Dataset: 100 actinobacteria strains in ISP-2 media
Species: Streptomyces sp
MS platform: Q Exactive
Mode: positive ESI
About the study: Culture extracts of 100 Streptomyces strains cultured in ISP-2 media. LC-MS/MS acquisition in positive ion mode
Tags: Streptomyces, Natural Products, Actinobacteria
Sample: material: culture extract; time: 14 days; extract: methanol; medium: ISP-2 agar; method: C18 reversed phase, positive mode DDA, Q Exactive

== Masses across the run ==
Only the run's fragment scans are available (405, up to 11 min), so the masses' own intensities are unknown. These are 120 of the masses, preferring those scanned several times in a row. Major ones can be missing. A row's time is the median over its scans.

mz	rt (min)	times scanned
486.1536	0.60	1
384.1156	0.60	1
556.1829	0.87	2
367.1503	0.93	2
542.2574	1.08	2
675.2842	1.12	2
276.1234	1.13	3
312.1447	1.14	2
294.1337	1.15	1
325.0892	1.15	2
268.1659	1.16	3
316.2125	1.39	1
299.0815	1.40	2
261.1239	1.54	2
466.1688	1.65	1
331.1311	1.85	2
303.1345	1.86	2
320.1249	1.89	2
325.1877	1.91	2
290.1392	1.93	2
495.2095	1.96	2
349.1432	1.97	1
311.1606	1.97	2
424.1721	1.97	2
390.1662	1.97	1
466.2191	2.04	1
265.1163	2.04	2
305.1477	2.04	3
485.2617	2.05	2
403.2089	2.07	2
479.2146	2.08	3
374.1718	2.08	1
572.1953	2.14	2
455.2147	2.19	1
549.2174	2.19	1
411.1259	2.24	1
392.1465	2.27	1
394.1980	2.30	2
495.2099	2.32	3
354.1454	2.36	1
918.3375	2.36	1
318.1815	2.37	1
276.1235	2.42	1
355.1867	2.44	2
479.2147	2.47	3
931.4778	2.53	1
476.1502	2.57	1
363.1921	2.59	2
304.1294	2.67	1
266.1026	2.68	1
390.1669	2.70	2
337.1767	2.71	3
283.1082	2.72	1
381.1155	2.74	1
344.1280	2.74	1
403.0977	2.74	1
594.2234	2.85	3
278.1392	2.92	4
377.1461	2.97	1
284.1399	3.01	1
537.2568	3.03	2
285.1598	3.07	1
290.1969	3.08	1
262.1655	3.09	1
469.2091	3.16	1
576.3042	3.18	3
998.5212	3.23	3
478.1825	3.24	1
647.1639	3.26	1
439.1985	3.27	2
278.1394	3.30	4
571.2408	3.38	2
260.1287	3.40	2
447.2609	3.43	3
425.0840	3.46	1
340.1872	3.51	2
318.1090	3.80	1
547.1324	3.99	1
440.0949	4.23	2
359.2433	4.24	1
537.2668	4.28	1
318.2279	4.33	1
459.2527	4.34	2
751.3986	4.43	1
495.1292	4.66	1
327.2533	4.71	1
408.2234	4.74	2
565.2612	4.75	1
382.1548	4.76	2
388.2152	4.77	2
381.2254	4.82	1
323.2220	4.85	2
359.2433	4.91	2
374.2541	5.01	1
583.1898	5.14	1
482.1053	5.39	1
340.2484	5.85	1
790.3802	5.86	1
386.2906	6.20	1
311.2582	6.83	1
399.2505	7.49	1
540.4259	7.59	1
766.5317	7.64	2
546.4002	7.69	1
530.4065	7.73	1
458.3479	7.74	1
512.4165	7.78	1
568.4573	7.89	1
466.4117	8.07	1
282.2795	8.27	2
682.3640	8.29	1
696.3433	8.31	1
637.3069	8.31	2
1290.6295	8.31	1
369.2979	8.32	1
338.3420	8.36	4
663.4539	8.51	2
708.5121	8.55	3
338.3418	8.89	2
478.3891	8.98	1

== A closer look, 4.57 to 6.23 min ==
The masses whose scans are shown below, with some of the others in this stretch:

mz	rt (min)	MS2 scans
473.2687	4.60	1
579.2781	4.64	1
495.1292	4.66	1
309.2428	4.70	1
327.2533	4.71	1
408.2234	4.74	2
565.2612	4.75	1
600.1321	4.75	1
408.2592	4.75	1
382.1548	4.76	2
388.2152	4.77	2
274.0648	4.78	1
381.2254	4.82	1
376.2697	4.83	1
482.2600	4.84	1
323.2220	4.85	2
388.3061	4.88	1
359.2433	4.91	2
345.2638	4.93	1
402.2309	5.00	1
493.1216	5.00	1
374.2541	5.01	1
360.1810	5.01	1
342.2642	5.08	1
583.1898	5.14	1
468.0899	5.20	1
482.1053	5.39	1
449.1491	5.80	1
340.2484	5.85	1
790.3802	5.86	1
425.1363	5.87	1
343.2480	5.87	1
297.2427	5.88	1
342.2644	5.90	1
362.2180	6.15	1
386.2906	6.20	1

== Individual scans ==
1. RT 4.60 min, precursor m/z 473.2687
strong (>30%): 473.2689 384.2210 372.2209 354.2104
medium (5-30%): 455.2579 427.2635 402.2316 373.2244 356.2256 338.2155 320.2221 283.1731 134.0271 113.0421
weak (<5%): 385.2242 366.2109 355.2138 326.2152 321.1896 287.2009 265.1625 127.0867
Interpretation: Formula candidates: C23H41N2O6S+ 0.63. The first would be C23H40N2O6S as [M+H]+. If C23H41N2O6S+: fragments: 455.2579 C23H39N2O5S+, 427.2635 C22H39N2O4S+, 402.2316 C20H36NO5S+, 384.2210 C20H34NO4S+, 372.2209 C19H34NO4S+, 366.2109 C20H32NO3S+, 356.2256 C19H34NO3S+, 354.2104 C19H32NO3S+, 338.2155 C19H32NO2S+, 326.2152 C18H32NO2S+, 321.1896 C19H29O2S+, 320.2221 C19H30NO3+, 287.2009 C19H27O2+, 283.1731 C16H27O2S+, 265.1625 C16H25OS+, 134.0271 C4H8NO2S+, 127.0867 C6H11N2O+, 113.0421 C6H9S+. Losses from the precursor: H2O to 455.2579, CH2O2 to 427.2635.

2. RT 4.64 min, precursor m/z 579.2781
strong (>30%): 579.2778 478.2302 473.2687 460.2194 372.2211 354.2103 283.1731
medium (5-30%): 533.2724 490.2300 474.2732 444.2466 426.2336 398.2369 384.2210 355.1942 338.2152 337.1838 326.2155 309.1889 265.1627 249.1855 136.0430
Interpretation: Formula candidates: C35H39N4O2S+ 0.18. Losses from the precursor: CH2O2 to 533.2724.

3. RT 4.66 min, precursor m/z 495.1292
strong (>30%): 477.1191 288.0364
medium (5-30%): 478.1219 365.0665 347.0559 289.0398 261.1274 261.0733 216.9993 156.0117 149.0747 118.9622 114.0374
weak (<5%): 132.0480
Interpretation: Losses from the precursor: H2O to 477.1191.

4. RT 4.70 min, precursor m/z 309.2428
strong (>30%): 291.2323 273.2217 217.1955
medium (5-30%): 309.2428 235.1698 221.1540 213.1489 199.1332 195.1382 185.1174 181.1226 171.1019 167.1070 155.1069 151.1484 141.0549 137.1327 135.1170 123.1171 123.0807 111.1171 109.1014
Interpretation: Ion formula C19H33O3+; adduct and structure open.
Peak assignments: 109.1014: C8H13+; 111.1171: C8H15+; 123.0807: C8H11O+; 123.1171: C9H15+; 135.1170: C10H15+; 137.1327: C10H17+; 141.0549: C7H9O3+; 151.1484: C11H19+; 155.1069: C9H15O2+; 167.1070: C10H15O2+; 171.1019: C9H15O3+; 181.1226: C11H17O2+; 185.1174: C10H17O3+; 195.1382: C12H19O2+; 199.1332: C11H19O3+; 213.1489: C12H21O3+ (C7H12 lost); 217.1955: C16H25+ (C3H8O3 lost); 221.1540: C14H21O2+ (C5H12O lost); 235.1698: C15H23O2+ (C4H10O lost); 273.2217: C19H29O+ (2 H2O lost); 291.2323: C19H31O2+ (H2O lost); 309.2428: C19H33O3+ (precursor)

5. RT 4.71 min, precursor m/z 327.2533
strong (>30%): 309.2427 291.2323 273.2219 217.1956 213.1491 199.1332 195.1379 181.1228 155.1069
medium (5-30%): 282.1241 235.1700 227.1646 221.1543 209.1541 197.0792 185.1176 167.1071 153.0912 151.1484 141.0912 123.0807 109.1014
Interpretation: C19H35O4+; most likely C19H34O4 as [M+H]+. No structure assigned.
Peak assignments: 109.1014: C8H13+; 123.0807: C8H11O+; 141.0912: C8H13O2+; 151.1484: C11H19+; 153.0912: C9H13O2+; 155.1069: C9H15O2+; 167.1071: C10H15O2+; 181.1228: C11H17O2+; 185.1176: C10H17O3+; 195.1379: C12H19O2+; 199.1332: C11H19O3+; 209.1541: C13H21O2+; 213.1491: C12H21O3+; 217.1956: C16H25+; 227.1646: C13H23O3+; 273.2219: C19H29O+ (3 H2O lost); 291.2323: C19H31O2+ (2 H2O lost); 309.2427: C19H33O3+ (H2O lost)

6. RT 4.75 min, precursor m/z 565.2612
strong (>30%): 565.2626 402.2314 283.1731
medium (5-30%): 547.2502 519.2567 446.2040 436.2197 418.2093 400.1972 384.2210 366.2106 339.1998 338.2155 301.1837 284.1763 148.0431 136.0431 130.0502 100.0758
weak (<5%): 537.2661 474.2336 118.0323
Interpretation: Formula candidates: C27H42N4O5PS+ 0.13. Losses from the precursor: C5H7NO3 to 436.2197. Fragments with one fitting formula: 130.0502 C5H8NO3+, 100.0758 C5H10NO+.

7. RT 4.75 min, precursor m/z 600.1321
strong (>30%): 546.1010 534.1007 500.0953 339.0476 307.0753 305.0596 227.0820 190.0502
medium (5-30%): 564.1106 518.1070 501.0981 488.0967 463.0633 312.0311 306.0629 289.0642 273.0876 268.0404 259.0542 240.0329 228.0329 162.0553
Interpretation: Formula candidates: C32H26NO9S+ 0.46. Losses from the precursor: 2 H2O to 564.1106, 3 H2O to 546.1010.

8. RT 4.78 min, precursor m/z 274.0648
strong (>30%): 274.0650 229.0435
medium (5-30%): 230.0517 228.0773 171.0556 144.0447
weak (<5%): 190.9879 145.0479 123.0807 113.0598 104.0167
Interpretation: Formula candidates: C13H12N3O2S+ 0.80. The first would be C13H11N3O2S as [M+H]+. If C13H12N3O2S+: assigned product ions: 229.0435 C12H9N2OS+, 228.0773 C12H10N3O2+, 171.0556 C10H7N2O+, 144.0447 C9H6NO+, 104.0167 C3H6NOS+. Losses from the precursor: CH3NO to 229.0435.

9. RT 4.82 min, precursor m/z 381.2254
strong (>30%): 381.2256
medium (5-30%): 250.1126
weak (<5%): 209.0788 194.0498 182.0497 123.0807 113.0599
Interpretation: Ion formula C19H34NaO6+; adduct and structure open. Another ion of the same compound would help confirm this.

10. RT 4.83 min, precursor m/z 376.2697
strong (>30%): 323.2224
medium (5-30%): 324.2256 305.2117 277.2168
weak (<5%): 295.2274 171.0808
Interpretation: Ion formula probably C19H38NO6+.
Peak assignments: 171.0808: C12H11O+; 277.2168: C18H29O2+; 295.2274: C18H31O3+; 305.2117: C19H29O3+; 323.2224: C19H31O4+ (2 H2O + NH3 lost)

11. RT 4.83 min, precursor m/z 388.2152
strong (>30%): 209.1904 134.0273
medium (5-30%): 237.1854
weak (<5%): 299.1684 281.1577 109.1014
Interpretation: Best formula C19H33NO5S as [M+H]+; not identified further.
Peak assignments: 109.1014: C8H13+; 134.0273: C4H8NO2S+; 209.1904: C14H25O+; 237.1854: C15H25O2+; 281.1577: C16H25O2S+; 299.1684: C16H27O3S+ (C3H7NO2 lost)

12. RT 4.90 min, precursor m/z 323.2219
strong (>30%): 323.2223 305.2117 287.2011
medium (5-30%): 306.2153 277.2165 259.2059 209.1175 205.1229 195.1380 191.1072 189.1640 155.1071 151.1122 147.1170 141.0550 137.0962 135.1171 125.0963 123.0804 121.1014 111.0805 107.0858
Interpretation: Ion formula C19H31O4+; adduct and structure open.
Peak assignments: 107.0858: C8H11+; 111.0805: C7H11O+; 121.1014: C9H13+; 123.0804: C8H11O+; 125.0963: C8H13O+; 135.1171: C10H15+; 137.0962: C9H13O+; 141.0550: C7H9O3+; 147.1170: C11H15+; 151.1122: C10H15O+; 155.1071: C9H15O2+; 189.1640: C14H21+; 191.1072: C12H15O2+; 195.1380: C12H19O2+; 205.1229: C13H17O2+; 209.1175: C12H17O3+; 259.2059: C18H27O+ (CH2O2 + H2O lost); 277.2165: C18H29O2+ (CH2O2 lost); 287.2011: C19H27O2+ (2 H2O lost); 305.2117: C19H29O3+ (H2O lost); 323.2223: C19H31O4+ (precursor)

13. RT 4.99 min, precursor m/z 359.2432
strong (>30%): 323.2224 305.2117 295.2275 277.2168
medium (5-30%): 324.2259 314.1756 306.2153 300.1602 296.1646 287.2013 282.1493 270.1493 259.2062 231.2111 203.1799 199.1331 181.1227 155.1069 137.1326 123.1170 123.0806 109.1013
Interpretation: C19H35O6+; most likely C19H34O6 as [M+H]+. No structure assigned.
Peak assignments: 109.1013: C8H13+; 123.0806: C8H11O+; 123.1170: C9H15+; 137.1326: C10H17+; 155.1069: C9H15O2+; 181.1227: C11H17O2+; 199.1331: C11H19O3+; 231.2111: C17H27+; 259.2062: C18H27O+; 277.2168: C18H29O2+; 287.2013: C19H27O2+; 295.2275: C18H31O3+ (CH2O2 + H2O lost); 305.2117: C19H29O3+ (3 H2O lost); 323.2224: C19H31O4+ (2 H2O lost)

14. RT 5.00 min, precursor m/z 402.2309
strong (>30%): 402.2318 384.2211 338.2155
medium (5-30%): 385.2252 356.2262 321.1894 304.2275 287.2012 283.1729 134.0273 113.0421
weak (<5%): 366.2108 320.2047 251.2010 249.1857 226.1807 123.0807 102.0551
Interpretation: Ion formula probably C20H36NO5S+.
Peak assignments: 102.0551: C4H8NO2+; 113.0421: C6H9S+; 123.0807: C8H11O+; 134.0273: C4H8NO2S+; 226.1807: C13H24NO2+; 249.1857: C16H25O2+; 251.2010: C16H27O2+; 283.1729: C16H27O2S+; 287.2012: C19H27O2+; 304.2275: C19H30NO2+; 320.2047: C19H30NOS+; 321.1894: C19H29O2S+; 338.2155: C19H32NO2S+ (CH2O2 + H2O lost); 356.2262: C19H34NO3S+ (CH2O2 lost); 366.2108: C20H32NO3S+ (2 H2O lost); 384.2211: C20H34NO4S+ (H2O lost); 402.2318: C20H36NO5S+ (precursor)

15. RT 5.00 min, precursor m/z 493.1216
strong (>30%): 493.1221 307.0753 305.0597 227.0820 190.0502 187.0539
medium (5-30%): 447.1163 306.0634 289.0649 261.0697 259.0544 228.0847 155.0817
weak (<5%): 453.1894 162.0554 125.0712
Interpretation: Formula candidates: C29H21N2O4S+ 0.30; C25H21N2O9+ 0.12. Losses from the precursor: CH2O2 to 447.1163. Fragments with one fitting formula: 155.0817 C7H11N2O2+.

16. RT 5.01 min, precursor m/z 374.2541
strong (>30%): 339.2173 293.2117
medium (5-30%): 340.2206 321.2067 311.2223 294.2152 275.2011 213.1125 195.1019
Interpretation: C19H36NO6+; most likely C19H32O6 as [M+NH4]+. No structure assigned.
Peak assignments: 195.1019: C11H15O3+; 213.1125: C11H17O4+; 275.2011: C18H27O2+; 293.2117: C18H29O3+; 311.2223: C18H31O4+ (CH5NO2 lost); 321.2067: C19H29O4+ (2 H2O + NH3 lost); 339.2173: C19H31O5+ (H2O + NH3 lost)
Ranked candidates for C19H32O6 [M+NH4]+: 2,2,14,14-tetramethyl-6,10-dioxopentadecanedioic acid, CC(C)(CCCC(=O)CCCC(=O)CCCC(C)(C)C(=O)O)C(=O)O (0.07); 3,3,13,13-tetramethyl-6,10-dioxopentadecanedioic acid, CC(C)(CCC(=O)CCCC(=O)CCC(C)(C)CC(=O)O)CC(=O)O (0.05); CC(C)(CCC(=O)CCCC(=O)CCC(C)(C)CC(=O)O)COC=O (0.04); something else (0.84)

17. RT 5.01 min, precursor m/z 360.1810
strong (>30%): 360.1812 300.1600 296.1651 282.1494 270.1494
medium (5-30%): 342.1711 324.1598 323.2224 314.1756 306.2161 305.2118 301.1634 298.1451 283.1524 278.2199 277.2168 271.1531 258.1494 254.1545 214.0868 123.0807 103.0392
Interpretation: C20H26NO5+; most likely C20H25NO5 as [M+H]+. No structure assigned.
Peak assignments: 103.0392: C4H7O3+; 123.0807: C8H11O+; 214.0868: C13H12NO2+; 254.1545: C17H20NO+; 258.1494: C16H20NO2+; 270.1494: C17H20NO2+ (C3H6O3 lost); 282.1494: C18H20NO2+ (C2H6O3 lost); 296.1651: C19H22NO2+ (CH2O2 + H2O lost); 298.1451: C18H20NO3+ (C2H6O2 lost); 300.1600: C18H22NO3+ (C2H4O2 lost); 314.1756: C19H24NO3+ (CH2O2 lost); 324.1598: C20H22NO3+ (2 H2O lost); 342.1711: C20H24NO4+ (H2O lost); 360.1812: C20H26NO5+ (precursor)

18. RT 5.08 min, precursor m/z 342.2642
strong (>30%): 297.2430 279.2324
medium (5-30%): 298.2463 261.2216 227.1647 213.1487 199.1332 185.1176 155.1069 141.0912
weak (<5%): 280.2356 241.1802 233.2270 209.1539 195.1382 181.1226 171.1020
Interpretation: Ion formula probably C19H36NO4+.
Peak assignments: 141.0912: C8H13O2+; 155.1069: C9H15O2+; 171.1020: C9H15O3+; 181.1226: C11H17O2+; 185.1176: C10H17O3+; 195.1382: C12H19O2+; 199.1332: C11H19O3+; 209.1539: C13H21O2+; 213.1487: C12H21O3+; 227.1647: C13H23O3+; 233.2270: C17H29+; 241.1802: C14H25O3+; 261.2216: C18H29O+; 279.2324: C18H31O2+ (CH5NO2 lost); 297.2430: C18H33O3+ (CH3NO lost)

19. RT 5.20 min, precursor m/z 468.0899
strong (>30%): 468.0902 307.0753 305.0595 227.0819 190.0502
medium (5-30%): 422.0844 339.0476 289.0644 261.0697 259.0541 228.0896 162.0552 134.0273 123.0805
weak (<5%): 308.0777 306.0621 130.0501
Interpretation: Formula candidates: C19H22N3O7S2+ 0.76. The first would be C19H21N3O7S2 as [M+H]+. If C19H22N3O7S2+: assigned product ions: 422.0844 C18H20N3O5S2+, 339.0476 C14H15N2O4S2+, 307.0753 C14H15N2O4S+, 305.0595 C14H13N2O4S+, 289.0644 C14H13N2O3S+, 261.0697 C13H13N2O2S+, 259.0541 C13H11N2O2S+, 227.0819 C13H11N2O2+, 190.0502 C10H8NO3+, 162.0552 C9H8NO2+, 134.0273 C4H8NO2S+, 130.0501 C5H8NO3+, 123.0805 C8H11O+. Losses from the precursor: CH2O2 to 422.0844, C5H7NO3 to 339.0476.

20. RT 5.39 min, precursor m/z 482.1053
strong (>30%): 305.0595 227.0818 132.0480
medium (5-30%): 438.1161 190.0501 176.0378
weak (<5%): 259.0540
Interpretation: Formula candidates: C16H24N3O12S+ 0.10.

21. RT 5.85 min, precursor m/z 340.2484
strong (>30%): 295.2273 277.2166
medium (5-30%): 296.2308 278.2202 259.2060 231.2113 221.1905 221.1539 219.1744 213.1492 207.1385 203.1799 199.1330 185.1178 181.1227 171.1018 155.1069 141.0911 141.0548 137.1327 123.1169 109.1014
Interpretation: Formula candidates: C19H34NO4+ 0.88. If C19H34NO4+: peaks explained: 295.2273 C18H31O3+, 277.2166 C18H29O2+, 259.2060 C18H27O+, 231.2113 C17H27+, 221.1905 C15H25O+, 221.1539 C14H21O2+, 219.1744 C15H23O+, 213.1492 C12H21O3+, 207.1385 C13H19O2+, 203.1799 C15H23+, 199.1330 C11H19O3+, 185.1178 C10H17O3+, 181.1227 C11H17O2+, 171.1018 C9H15O3+, 155.1069 C9H15O2+, 141.0911 C8H13O2+, 141.0548 C7H9O3+, 137.1327 C10H17+, 123.1169 C9H15+, 109.1014 C8H13+. Losses from the precursor: CH3NO to 295.2273.

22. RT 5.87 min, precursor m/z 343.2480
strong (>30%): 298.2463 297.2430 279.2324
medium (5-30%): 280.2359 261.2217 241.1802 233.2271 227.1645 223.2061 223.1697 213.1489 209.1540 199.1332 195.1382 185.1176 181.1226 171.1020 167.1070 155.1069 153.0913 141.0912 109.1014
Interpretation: [M+H]+ of C19H34O5; a weak lead is 2,2,14,14-tetramethyl-8-oxopentadecanedioic acid, CC(C)(CCCCCC(=O)CCCCCC(C)(C)C(=O)O)C(=O)O or something close to it.
Peak assignments: 109.1014: C8H13+; 141.0912: C8H13O2+; 153.0913: C9H13O2+; 155.1069: C9H15O2+; 167.1070: C10H15O2+; 171.1020: C9H15O3+; 181.1226: C11H17O2+; 185.1176: C10H17O3+; 195.1382: C12H19O2+; 199.1332: C11H19O3+; 209.1540: C13H21O2+; 213.1489: C12H21O3+; 223.1697: C14H23O2+; 223.2061: C15H27O+; 227.1645: C13H23O3+; 233.2271: C17H29+; 241.1802: C14H25O3+; 261.2217: C18H29O+; 279.2324: C18H31O2+ (CH2O2 + H2O lost); 297.2430: C18H33O3+ (CH2O2 lost)
Ranked candidates for C19H34O5 [M+H]+: 2,2,14,14-tetramethyl-8-oxopentadecanedioic acid, CC(C)(CCCCCC(=O)CCCCCC(C)(C)C(=O)O)C(=O)O (0.10); 14-formyloxy-4,4,12,12-tetramethyl-8-oxotetradecanoic acid, CC(C)(CCCC(=O)CCCC(C)(C)CCC(=O)O)CCOC=O (0.03); something else (0.87)

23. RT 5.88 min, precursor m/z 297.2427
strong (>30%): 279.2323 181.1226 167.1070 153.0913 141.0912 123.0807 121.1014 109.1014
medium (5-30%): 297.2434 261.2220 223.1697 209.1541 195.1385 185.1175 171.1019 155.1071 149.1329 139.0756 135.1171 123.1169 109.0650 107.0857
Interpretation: Ion formula C18H33O3+; adduct and structure open. Possibly formed in the source.
Peak assignments: 107.0857: C8H11+; 109.0650: C7H9O+; 109.1014: C8H13+; 121.1014: C9H13+; 123.0807: C8H11O+; 123.1169: C9H15+; 135.1171: C10H15+; 139.0756: C8H11O2+; 141.0912: C8H13O2+; 149.1329: C11H17+; 153.0913: C9H13O2+; 155.1071: C9H15O2+; 167.1070: C10H15O2+; 171.1019: C9H15O3+; 181.1226: C11H17O2+; 185.1175: C10H17O3+; 195.1385: C12H19O2+; 209.1541: C13H21O2+ (C5H12O lost); 223.1697: C14H23O2+ (C4H10O lost); 261.2220: C18H29O+ (2 H2O lost); 279.2323: C18H31O2+ (H2O lost); 297.2434: C18H33O3+ (precursor)

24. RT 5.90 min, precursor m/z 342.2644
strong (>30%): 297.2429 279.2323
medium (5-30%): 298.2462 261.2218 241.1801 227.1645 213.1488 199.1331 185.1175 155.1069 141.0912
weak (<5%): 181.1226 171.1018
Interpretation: Ion formula probably C19H36NO4+.
Peak assignments: 141.0912: C8H13O2+; 155.1069: C9H15O2+; 171.1018: C9H15O3+; 181.1226: C11H17O2+; 185.1175: C10H17O3+; 199.1331: C11H19O3+; 213.1488: C12H21O3+; 227.1645: C13H23O3+; 241.1801: C14H25O3+; 261.2218: C18H29O+; 279.2323: C18H31O2+ (CH5NO2 lost); 297.2429: C18H33O3+ (CH3NO lost)

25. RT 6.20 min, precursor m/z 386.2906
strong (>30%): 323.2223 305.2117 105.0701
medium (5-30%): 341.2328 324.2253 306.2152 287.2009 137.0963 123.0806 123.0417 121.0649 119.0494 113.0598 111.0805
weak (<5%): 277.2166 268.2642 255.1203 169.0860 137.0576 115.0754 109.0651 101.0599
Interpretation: Ion formula probably C21H40NO5+.
Peak assignments: 101.0599: C5H9O2+; 105.0701: C8H9+; 109.0651: C7H9O+; 111.0805: C7H11O+; 113.0598: C6H9O2+; 115.0754: C6H11O2+; 119.0494: C8H7O+; 121.0649: C8H9O+; 123.0806: C8H11O+; 137.0963: C9H13O+; 169.0860: C9H13O3+; 268.2642: C17H34NO+; 277.2166: C18H29O2+; 287.2009: C19H27O2+; 305.2117: C19H29O3+; 323.2223: C19H31O4+; 341.2328: C19H33O5+ (C2H7N lost)

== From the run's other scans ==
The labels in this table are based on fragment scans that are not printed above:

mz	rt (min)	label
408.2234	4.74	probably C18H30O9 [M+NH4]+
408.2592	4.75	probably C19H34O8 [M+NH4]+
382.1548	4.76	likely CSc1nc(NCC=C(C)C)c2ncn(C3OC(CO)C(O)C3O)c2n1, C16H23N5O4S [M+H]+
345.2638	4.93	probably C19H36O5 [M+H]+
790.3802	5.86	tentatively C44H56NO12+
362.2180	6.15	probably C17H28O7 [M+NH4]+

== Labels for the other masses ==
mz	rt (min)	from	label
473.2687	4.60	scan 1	unknown
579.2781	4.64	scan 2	unknown
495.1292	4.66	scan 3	unknown
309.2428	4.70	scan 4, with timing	probably [M+H-H2O]+ of the molecule that gives 327.2533 (C19H34O4)
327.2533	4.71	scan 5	probably C19H34O4 [M+H]+
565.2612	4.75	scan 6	unknown
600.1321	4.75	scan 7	unknown
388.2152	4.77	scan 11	probably C19H33NO5S [M+H]+
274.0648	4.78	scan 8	unknown
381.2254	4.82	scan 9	probably C19H34NaO6+
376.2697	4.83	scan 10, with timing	probably [M+NH4]+ of the molecule that gives 359.2433 (C19H34O6)
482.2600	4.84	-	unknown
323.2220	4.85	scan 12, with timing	probably [M+H-2H2O]+ of the molecule that gives 359.2433 (C19H34O6)
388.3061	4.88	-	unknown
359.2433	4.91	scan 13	probably C19H34O6 [M+H]+
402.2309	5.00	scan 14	tentatively C20H36NO5S+
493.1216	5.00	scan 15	unknown
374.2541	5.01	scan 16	probably C19H32O6 [M+NH4]+
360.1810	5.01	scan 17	probably C20H25NO5 [M+H]+
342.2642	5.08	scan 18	tentatively C19H36NO4+
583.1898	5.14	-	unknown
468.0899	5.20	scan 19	unknown
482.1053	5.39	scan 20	unknown
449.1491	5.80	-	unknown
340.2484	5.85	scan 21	unknown
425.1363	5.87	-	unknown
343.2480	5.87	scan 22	tentatively 2,2,14,14-tetramethyl-8-oxopentadecanedioic acid or an isomer, C19H34O5 [M+H]+
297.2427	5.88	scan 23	C18H33O3+
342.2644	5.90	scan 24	tentatively C19H36NO4+
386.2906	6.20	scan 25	tentatively C21H40NO5+

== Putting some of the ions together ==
- At 4.71 min, 2 masses probably come from one molecule, C19H34O4: 327.2533 [M+H]+ and 309.2428 [M+H-H2O]+.
- At 4.91 min, 3 masses probably come from one molecule, C19H34O6: 359.2433 [M+H]+, 376.2697 [M+NH4]+ and 323.2220 [M+H-2H2O]+.